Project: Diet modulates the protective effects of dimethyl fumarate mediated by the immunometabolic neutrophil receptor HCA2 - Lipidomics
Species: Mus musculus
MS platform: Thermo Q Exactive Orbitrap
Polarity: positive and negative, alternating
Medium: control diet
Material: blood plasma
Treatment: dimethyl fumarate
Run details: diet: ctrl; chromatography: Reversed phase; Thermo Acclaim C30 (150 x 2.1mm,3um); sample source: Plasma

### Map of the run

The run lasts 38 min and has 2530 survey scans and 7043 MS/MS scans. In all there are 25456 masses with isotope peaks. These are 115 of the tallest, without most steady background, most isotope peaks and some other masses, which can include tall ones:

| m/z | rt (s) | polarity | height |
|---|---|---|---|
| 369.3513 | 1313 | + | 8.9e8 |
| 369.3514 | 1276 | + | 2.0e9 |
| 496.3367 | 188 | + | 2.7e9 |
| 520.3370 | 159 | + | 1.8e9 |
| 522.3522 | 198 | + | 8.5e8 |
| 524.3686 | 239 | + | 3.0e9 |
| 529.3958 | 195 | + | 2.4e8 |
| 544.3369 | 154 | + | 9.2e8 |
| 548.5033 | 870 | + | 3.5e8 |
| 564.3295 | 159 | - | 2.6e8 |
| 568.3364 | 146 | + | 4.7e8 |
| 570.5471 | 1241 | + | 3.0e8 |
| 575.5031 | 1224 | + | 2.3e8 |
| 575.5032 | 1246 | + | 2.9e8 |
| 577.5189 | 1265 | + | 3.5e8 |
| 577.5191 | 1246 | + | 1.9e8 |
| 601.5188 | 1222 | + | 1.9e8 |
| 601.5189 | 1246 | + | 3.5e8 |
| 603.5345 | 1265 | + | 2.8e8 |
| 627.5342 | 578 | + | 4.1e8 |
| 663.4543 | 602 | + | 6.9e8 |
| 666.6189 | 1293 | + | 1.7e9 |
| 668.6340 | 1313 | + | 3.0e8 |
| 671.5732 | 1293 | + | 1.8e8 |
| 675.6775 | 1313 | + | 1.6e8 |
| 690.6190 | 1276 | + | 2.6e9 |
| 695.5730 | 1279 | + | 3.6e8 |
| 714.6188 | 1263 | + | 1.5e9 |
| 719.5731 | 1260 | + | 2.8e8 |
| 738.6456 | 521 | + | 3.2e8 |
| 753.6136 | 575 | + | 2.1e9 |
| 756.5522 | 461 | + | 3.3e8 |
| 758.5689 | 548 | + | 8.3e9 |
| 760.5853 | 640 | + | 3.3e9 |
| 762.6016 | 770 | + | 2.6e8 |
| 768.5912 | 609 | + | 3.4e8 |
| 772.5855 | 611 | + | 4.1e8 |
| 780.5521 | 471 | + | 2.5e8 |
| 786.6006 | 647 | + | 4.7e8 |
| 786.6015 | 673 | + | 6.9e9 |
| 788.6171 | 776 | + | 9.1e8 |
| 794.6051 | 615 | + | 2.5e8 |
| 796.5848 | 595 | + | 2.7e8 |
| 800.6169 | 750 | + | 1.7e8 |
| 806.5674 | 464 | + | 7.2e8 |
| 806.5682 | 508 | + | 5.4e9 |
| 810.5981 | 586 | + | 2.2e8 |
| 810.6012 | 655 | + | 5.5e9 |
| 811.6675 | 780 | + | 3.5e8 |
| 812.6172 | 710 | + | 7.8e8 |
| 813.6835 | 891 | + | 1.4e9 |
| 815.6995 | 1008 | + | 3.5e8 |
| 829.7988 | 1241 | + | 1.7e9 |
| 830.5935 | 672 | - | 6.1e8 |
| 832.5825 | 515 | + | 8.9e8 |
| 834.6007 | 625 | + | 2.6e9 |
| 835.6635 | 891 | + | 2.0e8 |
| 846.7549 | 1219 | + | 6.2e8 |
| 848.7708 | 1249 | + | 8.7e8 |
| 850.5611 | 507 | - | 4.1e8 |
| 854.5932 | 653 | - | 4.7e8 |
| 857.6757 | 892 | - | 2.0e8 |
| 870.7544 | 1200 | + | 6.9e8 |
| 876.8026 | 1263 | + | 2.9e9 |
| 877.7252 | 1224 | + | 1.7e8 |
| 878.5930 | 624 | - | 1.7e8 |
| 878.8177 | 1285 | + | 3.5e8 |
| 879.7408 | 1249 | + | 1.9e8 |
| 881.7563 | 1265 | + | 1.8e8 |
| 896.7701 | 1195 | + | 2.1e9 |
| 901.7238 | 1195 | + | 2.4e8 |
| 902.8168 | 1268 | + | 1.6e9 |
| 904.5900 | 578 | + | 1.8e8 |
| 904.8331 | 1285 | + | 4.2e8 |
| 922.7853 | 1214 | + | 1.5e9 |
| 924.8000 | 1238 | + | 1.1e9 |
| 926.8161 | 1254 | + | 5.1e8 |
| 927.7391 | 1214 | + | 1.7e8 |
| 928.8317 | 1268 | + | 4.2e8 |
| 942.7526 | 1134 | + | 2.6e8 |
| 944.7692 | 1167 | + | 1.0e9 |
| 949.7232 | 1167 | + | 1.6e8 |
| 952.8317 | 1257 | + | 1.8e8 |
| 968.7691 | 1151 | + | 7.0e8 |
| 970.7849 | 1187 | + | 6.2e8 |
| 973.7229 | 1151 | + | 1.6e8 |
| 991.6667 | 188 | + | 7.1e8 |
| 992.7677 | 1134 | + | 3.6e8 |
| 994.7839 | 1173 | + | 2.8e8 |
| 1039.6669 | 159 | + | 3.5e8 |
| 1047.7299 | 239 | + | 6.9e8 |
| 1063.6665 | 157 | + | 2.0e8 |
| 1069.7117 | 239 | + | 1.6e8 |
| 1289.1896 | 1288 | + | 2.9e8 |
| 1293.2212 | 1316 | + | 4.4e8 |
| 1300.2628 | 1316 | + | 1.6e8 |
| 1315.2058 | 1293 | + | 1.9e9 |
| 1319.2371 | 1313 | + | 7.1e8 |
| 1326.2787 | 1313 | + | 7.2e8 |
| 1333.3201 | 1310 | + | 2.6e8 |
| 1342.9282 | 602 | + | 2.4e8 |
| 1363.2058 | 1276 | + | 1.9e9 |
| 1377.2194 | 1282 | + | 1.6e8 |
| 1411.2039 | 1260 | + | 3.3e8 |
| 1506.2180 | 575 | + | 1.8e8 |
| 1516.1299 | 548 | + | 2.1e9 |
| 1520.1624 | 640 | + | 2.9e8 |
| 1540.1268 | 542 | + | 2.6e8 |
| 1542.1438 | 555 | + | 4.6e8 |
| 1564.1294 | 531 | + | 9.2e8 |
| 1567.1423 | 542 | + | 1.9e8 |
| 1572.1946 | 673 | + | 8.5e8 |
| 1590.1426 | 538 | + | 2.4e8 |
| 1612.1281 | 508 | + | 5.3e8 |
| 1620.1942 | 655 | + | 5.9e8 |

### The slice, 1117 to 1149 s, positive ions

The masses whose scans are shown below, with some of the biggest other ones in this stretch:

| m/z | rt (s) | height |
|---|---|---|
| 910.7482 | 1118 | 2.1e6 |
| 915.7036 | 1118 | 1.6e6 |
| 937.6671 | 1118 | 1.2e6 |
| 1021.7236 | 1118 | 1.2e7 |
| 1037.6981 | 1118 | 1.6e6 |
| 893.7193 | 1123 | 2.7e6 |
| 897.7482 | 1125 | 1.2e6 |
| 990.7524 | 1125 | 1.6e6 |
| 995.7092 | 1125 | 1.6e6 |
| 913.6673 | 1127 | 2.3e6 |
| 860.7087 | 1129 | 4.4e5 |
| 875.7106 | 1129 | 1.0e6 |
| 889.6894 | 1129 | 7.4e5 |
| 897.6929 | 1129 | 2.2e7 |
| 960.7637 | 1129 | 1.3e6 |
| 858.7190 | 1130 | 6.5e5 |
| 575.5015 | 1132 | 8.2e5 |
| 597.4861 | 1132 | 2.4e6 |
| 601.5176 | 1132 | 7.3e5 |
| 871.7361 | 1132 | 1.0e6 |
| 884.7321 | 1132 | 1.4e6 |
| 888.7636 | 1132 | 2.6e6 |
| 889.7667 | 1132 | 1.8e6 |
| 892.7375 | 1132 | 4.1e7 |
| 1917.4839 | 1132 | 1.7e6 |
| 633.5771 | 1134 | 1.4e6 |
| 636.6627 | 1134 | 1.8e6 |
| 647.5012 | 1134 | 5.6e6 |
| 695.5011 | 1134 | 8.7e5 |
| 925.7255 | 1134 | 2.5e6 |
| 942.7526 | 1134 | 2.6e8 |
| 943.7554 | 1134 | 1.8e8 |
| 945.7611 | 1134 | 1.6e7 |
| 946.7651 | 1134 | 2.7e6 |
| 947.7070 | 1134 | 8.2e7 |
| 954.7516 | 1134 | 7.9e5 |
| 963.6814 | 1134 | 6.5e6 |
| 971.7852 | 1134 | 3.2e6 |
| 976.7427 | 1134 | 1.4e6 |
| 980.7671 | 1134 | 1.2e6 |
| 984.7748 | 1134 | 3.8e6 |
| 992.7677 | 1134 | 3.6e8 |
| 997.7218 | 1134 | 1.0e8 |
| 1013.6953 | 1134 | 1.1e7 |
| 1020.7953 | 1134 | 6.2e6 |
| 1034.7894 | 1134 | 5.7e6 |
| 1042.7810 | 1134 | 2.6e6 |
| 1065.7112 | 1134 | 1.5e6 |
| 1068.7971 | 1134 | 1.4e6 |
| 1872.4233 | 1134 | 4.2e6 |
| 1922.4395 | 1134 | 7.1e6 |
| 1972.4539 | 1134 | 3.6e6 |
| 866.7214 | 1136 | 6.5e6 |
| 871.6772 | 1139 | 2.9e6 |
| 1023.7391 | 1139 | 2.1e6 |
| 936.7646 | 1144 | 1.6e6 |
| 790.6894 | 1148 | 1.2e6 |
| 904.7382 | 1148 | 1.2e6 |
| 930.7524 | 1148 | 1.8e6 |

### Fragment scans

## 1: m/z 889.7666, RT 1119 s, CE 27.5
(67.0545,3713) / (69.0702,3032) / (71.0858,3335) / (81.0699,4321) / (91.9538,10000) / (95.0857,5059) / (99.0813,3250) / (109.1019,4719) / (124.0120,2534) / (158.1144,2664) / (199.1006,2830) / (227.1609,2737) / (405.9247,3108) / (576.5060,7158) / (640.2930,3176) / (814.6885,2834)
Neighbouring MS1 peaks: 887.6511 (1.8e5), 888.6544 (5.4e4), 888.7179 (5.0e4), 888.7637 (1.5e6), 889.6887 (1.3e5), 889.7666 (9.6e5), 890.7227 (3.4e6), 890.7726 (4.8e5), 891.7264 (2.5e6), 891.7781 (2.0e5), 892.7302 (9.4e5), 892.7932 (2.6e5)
Composition C55H102NO7+; not identified further. What was isolated is the M+1 isotope of that ion.

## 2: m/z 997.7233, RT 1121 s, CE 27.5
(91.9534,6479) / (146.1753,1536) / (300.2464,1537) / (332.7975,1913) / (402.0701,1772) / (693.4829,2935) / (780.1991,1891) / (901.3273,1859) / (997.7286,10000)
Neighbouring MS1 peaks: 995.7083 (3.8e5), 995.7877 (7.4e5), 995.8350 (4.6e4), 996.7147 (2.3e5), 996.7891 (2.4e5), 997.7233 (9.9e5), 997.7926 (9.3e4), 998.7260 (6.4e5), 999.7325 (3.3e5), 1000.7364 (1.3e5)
Best ion formula, uncertain: C65H98NaO6+. Another ion of the same compound would help confirm this.

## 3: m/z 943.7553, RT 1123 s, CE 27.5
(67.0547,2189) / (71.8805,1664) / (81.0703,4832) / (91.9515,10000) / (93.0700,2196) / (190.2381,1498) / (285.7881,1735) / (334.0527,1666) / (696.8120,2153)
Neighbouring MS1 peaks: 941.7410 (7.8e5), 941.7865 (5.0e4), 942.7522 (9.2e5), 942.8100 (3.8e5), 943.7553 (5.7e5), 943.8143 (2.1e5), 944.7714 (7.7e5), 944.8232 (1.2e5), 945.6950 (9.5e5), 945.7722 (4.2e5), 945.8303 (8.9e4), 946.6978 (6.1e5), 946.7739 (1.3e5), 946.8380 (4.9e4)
Best ion formula, uncertain: C61H100NO6+. What was isolated is the M+1 isotope of that ion.

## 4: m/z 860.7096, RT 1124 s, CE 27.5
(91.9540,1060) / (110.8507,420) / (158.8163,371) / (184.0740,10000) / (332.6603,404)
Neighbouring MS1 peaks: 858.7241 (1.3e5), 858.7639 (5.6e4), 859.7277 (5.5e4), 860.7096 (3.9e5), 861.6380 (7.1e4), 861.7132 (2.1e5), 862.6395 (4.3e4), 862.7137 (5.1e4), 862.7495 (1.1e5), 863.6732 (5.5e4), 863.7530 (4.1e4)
Lipid: PC 41:0 (C49H98NO8P, [M+H]+). Only the total of carbons and double bonds is known.
Annotated peaks: m/z 184.0740 C5H15NO4P+

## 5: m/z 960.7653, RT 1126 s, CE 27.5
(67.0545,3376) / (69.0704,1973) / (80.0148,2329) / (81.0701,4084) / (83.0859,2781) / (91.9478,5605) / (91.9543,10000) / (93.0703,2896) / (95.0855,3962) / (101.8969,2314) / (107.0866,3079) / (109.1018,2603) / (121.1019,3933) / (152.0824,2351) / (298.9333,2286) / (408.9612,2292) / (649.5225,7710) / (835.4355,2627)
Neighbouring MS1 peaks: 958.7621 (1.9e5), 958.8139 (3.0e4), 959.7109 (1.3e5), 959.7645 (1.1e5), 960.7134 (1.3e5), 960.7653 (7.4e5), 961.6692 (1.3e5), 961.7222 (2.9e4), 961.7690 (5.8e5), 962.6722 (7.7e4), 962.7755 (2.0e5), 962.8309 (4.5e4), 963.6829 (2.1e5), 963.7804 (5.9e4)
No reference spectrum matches. No formula scored well. By mass alone: 121.1019 C9H13+, 109.1018 C8H13+, 107.0866 C8H11+, 95.0855 C7H11+, 93.0703 C7H9+, 83.0859 C6H11+, 81.0701 C6H9+, 69.0704 C5H9+, 67.0545 C5H7+.

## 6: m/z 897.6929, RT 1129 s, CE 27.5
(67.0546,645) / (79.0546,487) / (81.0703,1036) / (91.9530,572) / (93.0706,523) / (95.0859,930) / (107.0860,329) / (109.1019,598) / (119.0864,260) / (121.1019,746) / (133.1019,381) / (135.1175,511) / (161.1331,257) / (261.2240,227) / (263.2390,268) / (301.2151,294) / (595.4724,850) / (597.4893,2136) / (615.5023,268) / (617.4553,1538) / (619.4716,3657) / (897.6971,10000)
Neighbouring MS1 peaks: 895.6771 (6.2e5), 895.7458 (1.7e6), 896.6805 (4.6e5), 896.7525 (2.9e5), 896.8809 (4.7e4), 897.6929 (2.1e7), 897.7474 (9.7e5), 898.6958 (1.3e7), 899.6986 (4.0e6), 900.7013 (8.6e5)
C57H94NaO6+; most likely C57H94O6 as [M+Na]+. No structure assigned. Estimated probability 0.93. Likely class: Glycerolipids.
Annotated peaks: m/z 67.0546 C5H7+ | m/z 79.0546 C6H7+ | m/z 81.0703 C6H9+ | m/z 93.0706 C7H9+ | m/z 95.0859 C7H11+ | m/z 107.0860 C8H11+ | m/z 109.1019 C8H13+ | m/z 119.0864 C9H11+ | m/z 121.1019 C9H13+ | m/z 133.1019 C10H13+ | m/z 135.1175 C10H15+ | m/z 161.1331 C12H17+ | m/z 261.2240 C18H29O+ | m/z 263.2390 C18H31O+ | m/z 897.6971 precursor

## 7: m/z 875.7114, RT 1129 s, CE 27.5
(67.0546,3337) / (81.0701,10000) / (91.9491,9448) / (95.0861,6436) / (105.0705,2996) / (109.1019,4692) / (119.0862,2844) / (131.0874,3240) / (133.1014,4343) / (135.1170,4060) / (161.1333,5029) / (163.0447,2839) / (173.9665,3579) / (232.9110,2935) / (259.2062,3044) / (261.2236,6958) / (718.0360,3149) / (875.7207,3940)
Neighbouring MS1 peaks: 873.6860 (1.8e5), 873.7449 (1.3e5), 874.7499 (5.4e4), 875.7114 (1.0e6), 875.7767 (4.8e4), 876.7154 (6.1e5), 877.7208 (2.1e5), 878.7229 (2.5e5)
Comes out with scan 6, and the two masses fit one molecule, C57H94O6, as [M+Na]+ there and [M+H]+ here. The ion is then C57H95O6+.
Annotated peaks: m/z 67.0546 C5H7+ | m/z 81.0701 C6H9+ | m/z 95.0861 C7H11+ | m/z 105.0705 C8H9+ | m/z 109.1019 C8H13+ | m/z 119.0862 C9H11+ | m/z 133.1014 C10H13+ | m/z 135.1170 C10H15+ | m/z 161.1333 C12H17+ | m/z 259.2062 C18H27O+ | m/z 261.2236 C18H29O+ | m/z 875.7207 precursor

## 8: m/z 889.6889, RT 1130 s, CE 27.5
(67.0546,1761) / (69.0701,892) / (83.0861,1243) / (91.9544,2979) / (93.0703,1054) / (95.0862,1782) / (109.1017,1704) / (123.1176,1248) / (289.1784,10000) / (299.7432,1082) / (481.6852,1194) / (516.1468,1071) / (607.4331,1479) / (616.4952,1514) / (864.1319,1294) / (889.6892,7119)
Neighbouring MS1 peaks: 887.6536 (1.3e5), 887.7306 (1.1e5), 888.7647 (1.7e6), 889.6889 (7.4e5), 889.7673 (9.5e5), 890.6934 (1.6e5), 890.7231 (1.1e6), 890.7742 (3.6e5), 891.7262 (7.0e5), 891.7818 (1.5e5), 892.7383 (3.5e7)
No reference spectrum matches. No formula scored well. By mass alone: 123.1176 C9H15+, 109.1017 C8H13+, 95.0862 C7H11+, 93.0703 C7H9+, 83.0861 C6H11+, 69.0701 C5H9+, 67.0546 C5H7+. The spectrum may be mixed.

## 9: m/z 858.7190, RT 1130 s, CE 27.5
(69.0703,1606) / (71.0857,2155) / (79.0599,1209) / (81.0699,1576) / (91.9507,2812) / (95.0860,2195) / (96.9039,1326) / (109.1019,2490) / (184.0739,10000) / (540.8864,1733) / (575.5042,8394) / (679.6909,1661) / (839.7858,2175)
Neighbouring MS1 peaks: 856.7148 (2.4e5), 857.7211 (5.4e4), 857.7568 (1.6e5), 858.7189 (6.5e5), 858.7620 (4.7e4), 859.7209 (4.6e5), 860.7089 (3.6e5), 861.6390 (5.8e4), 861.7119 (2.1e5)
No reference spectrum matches. No formula scored well. By mass alone: 109.1019 C8H13+, 95.0860 C7H11+, 81.0699 C6H9+, 71.0857 C5H11+, 69.0703 C5H9+.

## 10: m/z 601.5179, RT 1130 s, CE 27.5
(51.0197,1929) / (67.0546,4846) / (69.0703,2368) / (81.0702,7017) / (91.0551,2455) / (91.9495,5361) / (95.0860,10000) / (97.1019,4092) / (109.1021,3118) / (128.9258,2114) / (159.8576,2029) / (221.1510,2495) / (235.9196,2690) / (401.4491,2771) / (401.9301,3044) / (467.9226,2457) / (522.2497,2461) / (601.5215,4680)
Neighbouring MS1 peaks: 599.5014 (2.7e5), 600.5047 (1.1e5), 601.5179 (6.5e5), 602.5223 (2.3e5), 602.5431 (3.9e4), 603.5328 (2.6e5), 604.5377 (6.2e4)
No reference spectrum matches. No formula scored well. By mass alone: 109.1021 C8H13+, 97.1019 C7H13+, 95.0860 C7H11+, 91.0551 C7H7+, 81.0702 C6H9+, 69.0703 C5H9+, 67.0546 C5H7+. Possible markers: 91.0551 (benzyl or tropylium).

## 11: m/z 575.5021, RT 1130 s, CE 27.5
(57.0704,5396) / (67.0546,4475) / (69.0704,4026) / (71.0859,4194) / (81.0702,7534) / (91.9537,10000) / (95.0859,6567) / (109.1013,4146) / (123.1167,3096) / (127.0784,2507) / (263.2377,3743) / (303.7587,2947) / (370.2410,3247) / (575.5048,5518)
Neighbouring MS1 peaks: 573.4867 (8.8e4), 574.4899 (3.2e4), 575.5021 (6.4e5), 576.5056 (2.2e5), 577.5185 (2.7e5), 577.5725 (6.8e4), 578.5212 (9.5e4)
Best ion formula, uncertain: C37H67O4+. This spectrum alone may not be enough to confirm it. Estimated probability 0.60.
Annotated peaks: m/z 57.0704 C4H9+ | m/z 67.0546 C5H7+ | m/z 69.0704 C5H9+ | m/z 71.0859 C5H11+ | m/z 81.0702 C6H9+ | m/z 95.0859 C7H11+ | m/z 109.1013 C8H13+ | m/z 123.1167 C9H15+ | m/z 263.2377 C18H31O+ | m/z 575.5048 precursor

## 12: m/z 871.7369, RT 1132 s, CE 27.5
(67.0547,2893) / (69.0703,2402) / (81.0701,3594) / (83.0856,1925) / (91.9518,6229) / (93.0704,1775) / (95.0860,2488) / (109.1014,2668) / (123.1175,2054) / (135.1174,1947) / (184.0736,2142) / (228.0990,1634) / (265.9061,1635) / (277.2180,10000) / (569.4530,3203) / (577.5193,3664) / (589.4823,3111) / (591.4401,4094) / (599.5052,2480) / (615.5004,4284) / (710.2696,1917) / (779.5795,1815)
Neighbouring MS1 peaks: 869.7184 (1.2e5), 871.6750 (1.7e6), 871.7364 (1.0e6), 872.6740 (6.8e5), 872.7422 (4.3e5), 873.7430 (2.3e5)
C53H100NaO7+; most likely C53H100O7 as [M+Na]+. No structure assigned. This scan alone may not settle the call. Estimated probability 0.82. The spectrum may be mixed.
Annotated peaks: m/z 67.0547 C5H7+ | m/z 69.0703 C5H9+ | m/z 81.0701 C6H9+ | m/z 83.0856 C6H11+ | m/z 93.0704 C7H9+ | m/z 95.0860 C7H11+ | m/z 109.1014 C8H13+ | m/z 123.1175 C9H15+ | m/z 135.1174 C10H15+ | m/z 277.2180 C18H29O2+ | m/z 569.4530 C35H62NaO4+ | m/z 599.5052 C37H68NaO4+ | m/z 615.5004 C37H68NaO5+

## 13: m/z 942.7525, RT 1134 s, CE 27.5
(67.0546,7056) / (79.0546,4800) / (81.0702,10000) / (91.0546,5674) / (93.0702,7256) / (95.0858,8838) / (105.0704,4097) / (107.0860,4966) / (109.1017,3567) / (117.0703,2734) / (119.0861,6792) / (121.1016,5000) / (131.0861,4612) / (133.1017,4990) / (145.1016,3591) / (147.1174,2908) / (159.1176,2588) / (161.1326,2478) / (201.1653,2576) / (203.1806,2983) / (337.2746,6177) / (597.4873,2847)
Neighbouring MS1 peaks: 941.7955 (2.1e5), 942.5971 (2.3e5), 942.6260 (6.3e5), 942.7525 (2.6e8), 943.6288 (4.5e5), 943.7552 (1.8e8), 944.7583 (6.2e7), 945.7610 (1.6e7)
C61H100NO6+; most likely C61H96O6 as [M+NH4]+. No structure assigned. Estimated probability 0.99.
Annotated peaks: m/z 67.0546 C5H7+ | m/z 79.0546 C6H7+ | m/z 81.0702 C6H9+ | m/z 91.0546 C7H7+ | m/z 93.0702 C7H9+ | m/z 95.0858 C7H11+ | m/z 105.0704 C8H9+ | m/z 107.0860 C8H11+ | m/z 109.1017 C8H13+ | m/z 117.0703 C9H9+ | m/z 119.0861 C9H11+ | m/z 121.1016 C9H13+ | m/z 131.0861 C10H11+ | m/z 133.1017 C10H13+ | m/z 145.1016 C11H13+ | m/z 147.1174 C11H15+ | m/z 159.1176 C12H15+ | m/z 161.1326 C12H17+ | m/z 201.1653 C15H21+ | m/z 203.1806 C15H23+ | m/z 337.2746 C21H37O3+ | m/z 597.4873 C39H65O4+

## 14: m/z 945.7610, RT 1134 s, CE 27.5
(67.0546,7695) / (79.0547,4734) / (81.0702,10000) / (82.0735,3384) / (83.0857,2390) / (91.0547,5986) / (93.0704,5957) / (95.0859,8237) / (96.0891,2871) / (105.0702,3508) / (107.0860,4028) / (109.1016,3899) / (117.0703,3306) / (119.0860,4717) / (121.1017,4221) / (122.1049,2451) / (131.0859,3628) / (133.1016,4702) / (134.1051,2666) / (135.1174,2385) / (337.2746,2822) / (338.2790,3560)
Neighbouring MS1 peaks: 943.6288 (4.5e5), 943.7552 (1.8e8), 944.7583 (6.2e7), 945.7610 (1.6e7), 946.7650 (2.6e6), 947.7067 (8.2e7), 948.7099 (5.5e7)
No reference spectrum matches. No formula scored well. By mass alone: 135.1174 C10H15+, 133.1016 C10H13+, 131.0859 C10H11+, 121.1017 C9H13+, 119.0860 C9H11+, 117.0703 C9H9+, 109.1016 C8H13+, 107.0860 C8H11+, 105.0702 C8H9+, 95.0859 C7H11+, 93.0704 C7H9+, 91.0547 C7H7+, 83.0857 C6H11+, 81.0702 C6H9+, 79.0547 C6H7+, 67.0546 C5H7+. Possible markers: 91.0547 (benzyl or tropylium).

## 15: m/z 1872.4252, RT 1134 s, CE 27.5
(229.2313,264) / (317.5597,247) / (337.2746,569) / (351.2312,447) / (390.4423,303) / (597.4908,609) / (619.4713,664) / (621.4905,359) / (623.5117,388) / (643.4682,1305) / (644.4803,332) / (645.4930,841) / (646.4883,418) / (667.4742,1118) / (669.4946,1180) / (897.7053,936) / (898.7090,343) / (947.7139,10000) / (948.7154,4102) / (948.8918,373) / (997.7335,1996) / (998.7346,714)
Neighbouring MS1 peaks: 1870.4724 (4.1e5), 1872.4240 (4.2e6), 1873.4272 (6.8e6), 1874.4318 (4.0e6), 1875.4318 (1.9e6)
Appears at about the same time as scan 13, and together they fit one molecule, C61H96O6, as [M+NH4]+ there and [2M+Na]+ here. That would make the ion C122H192NaO12+.

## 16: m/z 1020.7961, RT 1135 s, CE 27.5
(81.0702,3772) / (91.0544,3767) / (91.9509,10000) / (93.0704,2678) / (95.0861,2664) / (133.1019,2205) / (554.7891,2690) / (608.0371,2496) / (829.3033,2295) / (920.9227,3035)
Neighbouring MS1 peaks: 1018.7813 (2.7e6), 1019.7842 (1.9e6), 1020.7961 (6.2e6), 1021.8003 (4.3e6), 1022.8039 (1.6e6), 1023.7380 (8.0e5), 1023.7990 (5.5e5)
Best ion formula, uncertain: C67H104NO6+. What was isolated is the M+2 isotope of that ion.

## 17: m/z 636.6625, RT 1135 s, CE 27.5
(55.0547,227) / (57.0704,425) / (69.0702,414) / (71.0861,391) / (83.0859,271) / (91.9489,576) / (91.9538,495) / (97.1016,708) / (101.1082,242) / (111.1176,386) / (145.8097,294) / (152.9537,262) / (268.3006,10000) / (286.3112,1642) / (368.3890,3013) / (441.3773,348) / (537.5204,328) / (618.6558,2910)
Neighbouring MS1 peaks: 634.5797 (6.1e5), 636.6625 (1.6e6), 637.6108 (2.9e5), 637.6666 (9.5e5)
[M+H]+ of C42H85NO2; a weak lead is N-[(2S,3R)-3-hydroxyoctadecan-2-yl]tetracosanamide, CCCCCCCCCCCCCCCCCCCCCCCC(=O)NC(C)C(O)CCCCCCCCCCCCCCC or something close to it. Estimated probability 0.50.
Annotated peaks: m/z 57.0704 C4H9+ | m/z 69.0702 C5H9+ | m/z 97.1016 C7H13+ | m/z 268.3006 C18H38N+ | m/z 286.3112 C18H40NO+ | m/z 368.3890 C24H50NO+ | m/z 618.6558 C42H84NO+ (loss of H2O)

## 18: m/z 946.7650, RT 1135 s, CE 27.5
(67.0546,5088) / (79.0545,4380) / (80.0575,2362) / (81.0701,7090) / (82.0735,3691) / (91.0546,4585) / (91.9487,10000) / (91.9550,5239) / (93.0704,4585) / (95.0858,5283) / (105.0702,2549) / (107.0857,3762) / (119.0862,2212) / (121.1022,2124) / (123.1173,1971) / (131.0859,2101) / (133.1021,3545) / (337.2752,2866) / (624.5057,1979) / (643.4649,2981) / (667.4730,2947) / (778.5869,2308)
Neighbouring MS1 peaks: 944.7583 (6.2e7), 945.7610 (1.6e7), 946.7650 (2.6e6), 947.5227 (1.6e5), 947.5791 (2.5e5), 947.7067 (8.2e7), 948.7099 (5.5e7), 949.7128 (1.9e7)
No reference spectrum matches. No formula scored well. By mass alone: 133.1021 C10H13+, 131.0859 C10H11+, 123.1173 C9H15+, 121.1022 C9H13+, 119.0862 C9H11+, 107.0857 C8H11+, 105.0702 C8H9+, 95.0858 C7H11+, 93.0704 C7H9+, 91.0546 C7H7+, 81.0701 C6H9+, 79.0545 C6H7+, 67.0546 C5H7+. Possible markers: 91.0546 (benzyl or tropylium).

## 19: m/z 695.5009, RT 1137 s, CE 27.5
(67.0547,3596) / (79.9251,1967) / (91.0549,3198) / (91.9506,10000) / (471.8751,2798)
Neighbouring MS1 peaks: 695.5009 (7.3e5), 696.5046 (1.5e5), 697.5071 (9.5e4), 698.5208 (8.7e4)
Reads as inorganic or metal-containing ion. Estimated probability 0.65.

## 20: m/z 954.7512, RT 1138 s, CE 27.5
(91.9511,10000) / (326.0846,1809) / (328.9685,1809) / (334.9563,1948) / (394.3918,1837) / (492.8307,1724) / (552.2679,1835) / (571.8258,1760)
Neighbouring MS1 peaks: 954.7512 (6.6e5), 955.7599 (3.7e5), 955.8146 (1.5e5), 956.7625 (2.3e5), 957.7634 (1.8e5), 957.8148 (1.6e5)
Best ion formula, uncertain: C62H100NO6+. This scan alone may not settle the call. Much of the strong signal is not assigned to this ion.

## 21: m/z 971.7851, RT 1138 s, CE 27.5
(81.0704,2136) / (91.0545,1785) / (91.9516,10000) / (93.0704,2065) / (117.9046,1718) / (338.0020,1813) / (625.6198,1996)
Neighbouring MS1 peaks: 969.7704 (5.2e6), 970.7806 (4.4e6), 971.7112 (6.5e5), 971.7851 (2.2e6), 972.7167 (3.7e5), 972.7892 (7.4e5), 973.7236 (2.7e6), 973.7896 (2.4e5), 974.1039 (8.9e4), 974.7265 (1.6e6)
Best ion formula, uncertain: C62H103N2O6+. Another ion of the same compound would help confirm this.

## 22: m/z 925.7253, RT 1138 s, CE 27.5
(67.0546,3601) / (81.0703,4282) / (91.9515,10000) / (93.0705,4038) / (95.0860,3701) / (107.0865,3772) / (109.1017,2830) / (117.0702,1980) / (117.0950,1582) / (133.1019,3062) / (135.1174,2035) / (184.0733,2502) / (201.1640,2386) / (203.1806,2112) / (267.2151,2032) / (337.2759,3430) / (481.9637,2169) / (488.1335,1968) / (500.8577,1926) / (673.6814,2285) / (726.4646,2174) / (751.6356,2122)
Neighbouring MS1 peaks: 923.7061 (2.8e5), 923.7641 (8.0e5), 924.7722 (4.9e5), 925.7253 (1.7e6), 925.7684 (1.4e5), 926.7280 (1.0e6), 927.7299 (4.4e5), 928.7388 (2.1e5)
Appears at about the same time as scan 13, and together they fit one molecule, C61H96O6, as [M+NH4]+ there and [M+H]+ here. So this ion is probably C61H97O6+.
Annotated peaks: m/z 67.0546 C5H7+ | m/z 81.0703 C6H9+ | m/z 93.0705 C7H9+ | m/z 95.0860 C7H11+ | m/z 107.0865 C8H11+ | m/z 109.1017 C8H13+ | m/z 117.0702 C9H9+ | m/z 133.1019 C10H13+ | m/z 135.1174 C10H15+ | m/z 201.1640 C15H21+ | m/z 203.1806 C15H23+ | m/z 337.2759 C21H37O3+

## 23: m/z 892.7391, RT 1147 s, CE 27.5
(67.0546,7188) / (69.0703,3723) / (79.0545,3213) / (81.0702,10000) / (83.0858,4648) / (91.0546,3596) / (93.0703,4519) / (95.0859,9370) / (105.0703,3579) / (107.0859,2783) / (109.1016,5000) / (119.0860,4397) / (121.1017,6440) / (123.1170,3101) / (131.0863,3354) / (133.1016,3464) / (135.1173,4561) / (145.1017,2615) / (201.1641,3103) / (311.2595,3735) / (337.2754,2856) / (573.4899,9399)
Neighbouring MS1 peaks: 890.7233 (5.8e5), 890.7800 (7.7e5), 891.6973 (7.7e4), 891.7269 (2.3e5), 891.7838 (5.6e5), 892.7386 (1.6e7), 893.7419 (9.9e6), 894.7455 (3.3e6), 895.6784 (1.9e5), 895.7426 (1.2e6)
This mass peaks at the same time as that of scan 6, and together they fit one molecule, C57H94O6, as [M+Na]+ there and [M+NH4]+ here. So this ion is probably C57H98NO6+.
Annotated peaks: m/z 67.0546 C5H7+ | m/z 69.0703 C5H9+ | m/z 79.0545 C6H7+ | m/z 81.0702 C6H9+ | m/z 83.0858 C6H11+ | m/z 91.0546 C7H7+ | m/z 93.0703 C7H9+ | m/z 95.0859 C7H11+ | m/z 105.0703 C8H9+ | m/z 107.0859 C8H11+ | m/z 109.1016 C8H13+ | m/z 119.0860 C9H11+ | m/z 121.1017 C9H13+ | m/z 123.1170 C9H15+ | m/z 131.0863 C10H11+ | m/z 133.1016 C10H13+ | m/z 135.1173 C10H15+ | m/z 145.1017 C11H13+ | m/z 201.1641 C15H21+ | m/z 311.2595 C19H35O3+ | m/z 337.2754 C21H37O3+ | m/z 573.4899 C37H65O4+

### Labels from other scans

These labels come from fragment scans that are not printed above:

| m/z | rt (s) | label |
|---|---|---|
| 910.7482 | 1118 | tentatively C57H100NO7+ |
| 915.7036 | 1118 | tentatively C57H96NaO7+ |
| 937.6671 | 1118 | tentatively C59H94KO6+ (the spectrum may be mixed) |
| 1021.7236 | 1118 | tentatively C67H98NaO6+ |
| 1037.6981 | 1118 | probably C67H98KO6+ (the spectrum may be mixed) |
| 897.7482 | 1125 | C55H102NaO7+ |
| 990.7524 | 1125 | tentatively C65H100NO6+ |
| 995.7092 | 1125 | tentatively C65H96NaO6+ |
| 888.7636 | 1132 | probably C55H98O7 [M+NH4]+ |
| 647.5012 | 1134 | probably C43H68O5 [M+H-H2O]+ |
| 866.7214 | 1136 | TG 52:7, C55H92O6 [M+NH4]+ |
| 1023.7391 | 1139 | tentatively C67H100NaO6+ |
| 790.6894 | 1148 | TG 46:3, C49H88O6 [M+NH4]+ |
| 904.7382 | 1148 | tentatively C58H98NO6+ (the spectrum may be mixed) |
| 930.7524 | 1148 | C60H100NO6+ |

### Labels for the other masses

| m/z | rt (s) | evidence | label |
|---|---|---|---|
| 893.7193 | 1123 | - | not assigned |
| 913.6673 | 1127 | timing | probably [M+K]+ of the molecule that gives 897.6929 (C57H94O6) |
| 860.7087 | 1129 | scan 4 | PC 41:0, C49H98NO8P [M+H]+ |
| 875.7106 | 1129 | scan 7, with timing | probably [M+H]+ of the molecule that gives 897.6929 (C57H94O6) |
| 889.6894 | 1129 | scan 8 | not assigned |
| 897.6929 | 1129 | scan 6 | probably C57H94O6 [M+Na]+ |
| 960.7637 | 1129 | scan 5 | not assigned |
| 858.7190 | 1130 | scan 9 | not assigned |
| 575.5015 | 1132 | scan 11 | tentatively C37H67O4+ |
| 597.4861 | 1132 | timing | probably an in-source fragment of the molecule that gives 942.7526 (C61H96O6) |
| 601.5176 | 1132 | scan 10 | not assigned |
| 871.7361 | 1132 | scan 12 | probably C53H100O7 [M+Na]+ (the spectrum may be mixed) |
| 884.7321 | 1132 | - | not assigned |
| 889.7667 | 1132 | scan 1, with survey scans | probably an isotope peak of 888.7636 |
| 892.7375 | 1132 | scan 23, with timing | probably [M+NH4]+ of the molecule that gives 897.6929 (C57H94O6) |
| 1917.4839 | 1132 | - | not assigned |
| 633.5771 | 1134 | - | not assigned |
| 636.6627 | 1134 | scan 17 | tentatively N-[(2S,3R)-3-hydroxyoctadecan-2-yl]tetracosanamide or an isomer, C42H85NO2 [M+H]+ |
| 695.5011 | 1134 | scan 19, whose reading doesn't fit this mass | not assigned |
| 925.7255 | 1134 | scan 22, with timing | probably [M+H]+ of the molecule that gives 942.7526 (C61H96O6) |
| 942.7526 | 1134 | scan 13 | probably C61H96O6 [M+NH4]+ |
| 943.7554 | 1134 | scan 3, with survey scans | probably an isotope peak of 942.7526 |
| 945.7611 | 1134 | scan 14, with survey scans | probably an isotope peak of 942.7526 |
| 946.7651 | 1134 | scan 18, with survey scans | probably an isotope peak of 942.7526 |
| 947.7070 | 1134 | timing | probably [M+Na]+ of the molecule that gives 942.7526 (C61H96O6) |
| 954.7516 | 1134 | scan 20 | tentatively C62H100NO6+ (the spectrum may be mixed) |
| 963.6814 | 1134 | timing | probably [M+K]+ of the molecule that gives 942.7526 (C61H96O6) |
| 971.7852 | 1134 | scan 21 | tentatively C62H103N2O6+ |
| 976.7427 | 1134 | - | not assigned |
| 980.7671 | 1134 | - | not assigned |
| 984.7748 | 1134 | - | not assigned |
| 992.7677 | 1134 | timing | probably [M+NH4]+ of the molecule that gives 997.7218 (tentatively C65H98O6) |
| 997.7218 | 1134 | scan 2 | tentatively C65H98NaO6+, which with 992.7677, 1013.6953 and 1972.4539 fits [M+Na]+ of C65H98O6 |
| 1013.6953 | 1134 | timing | probably [M+K]+ of the molecule that gives 997.7218 (tentatively C65H98O6) |
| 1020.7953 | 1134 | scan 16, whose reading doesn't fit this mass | not assigned |
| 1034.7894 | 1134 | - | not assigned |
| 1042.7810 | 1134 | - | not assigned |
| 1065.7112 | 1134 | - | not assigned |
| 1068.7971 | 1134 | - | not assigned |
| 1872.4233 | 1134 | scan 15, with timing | probably [2M+Na]+ of the molecule that gives 942.7526 (C61H96O6) |
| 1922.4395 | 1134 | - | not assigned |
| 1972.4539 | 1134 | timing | probably [2M+Na]+ of the molecule that gives 997.7218 (tentatively C65H98O6) |
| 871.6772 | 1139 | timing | probably [M+Na]+ of the molecule that gives 866.7214 (TG 52:7) |
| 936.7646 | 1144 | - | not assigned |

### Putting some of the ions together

- At 1129 s, 4 masses probably come from one molecule, C57H94O6: 897.6929 [M+Na]+, 875.7106 [M+H]+, 892.7375 [M+NH4]+ and 913.6673 [M+K]+.
- At 1134 s, 6 masses probably come from one molecule, C61H96O6: 942.7526 [M+NH4]+, 925.7255 [M+H]+, 947.7070 [M+Na]+, 963.6814 [M+K]+, 1872.4233 [2M+Na]+ and 597.4861 fragment.
- At 1134 s, 4 masses probably come from one molecule, C65H98O6: 997.7218 [M+Na]+, 992.7677 [M+NH4]+, 1013.6953 [M+K]+ and 1972.4539 [2M+Na]+.
- At 1136 s, 2 masses probably come from one molecule, TG 52:7 (C55H92O6): 866.7214 [M+NH4]+ and 871.6772 [M+Na]+.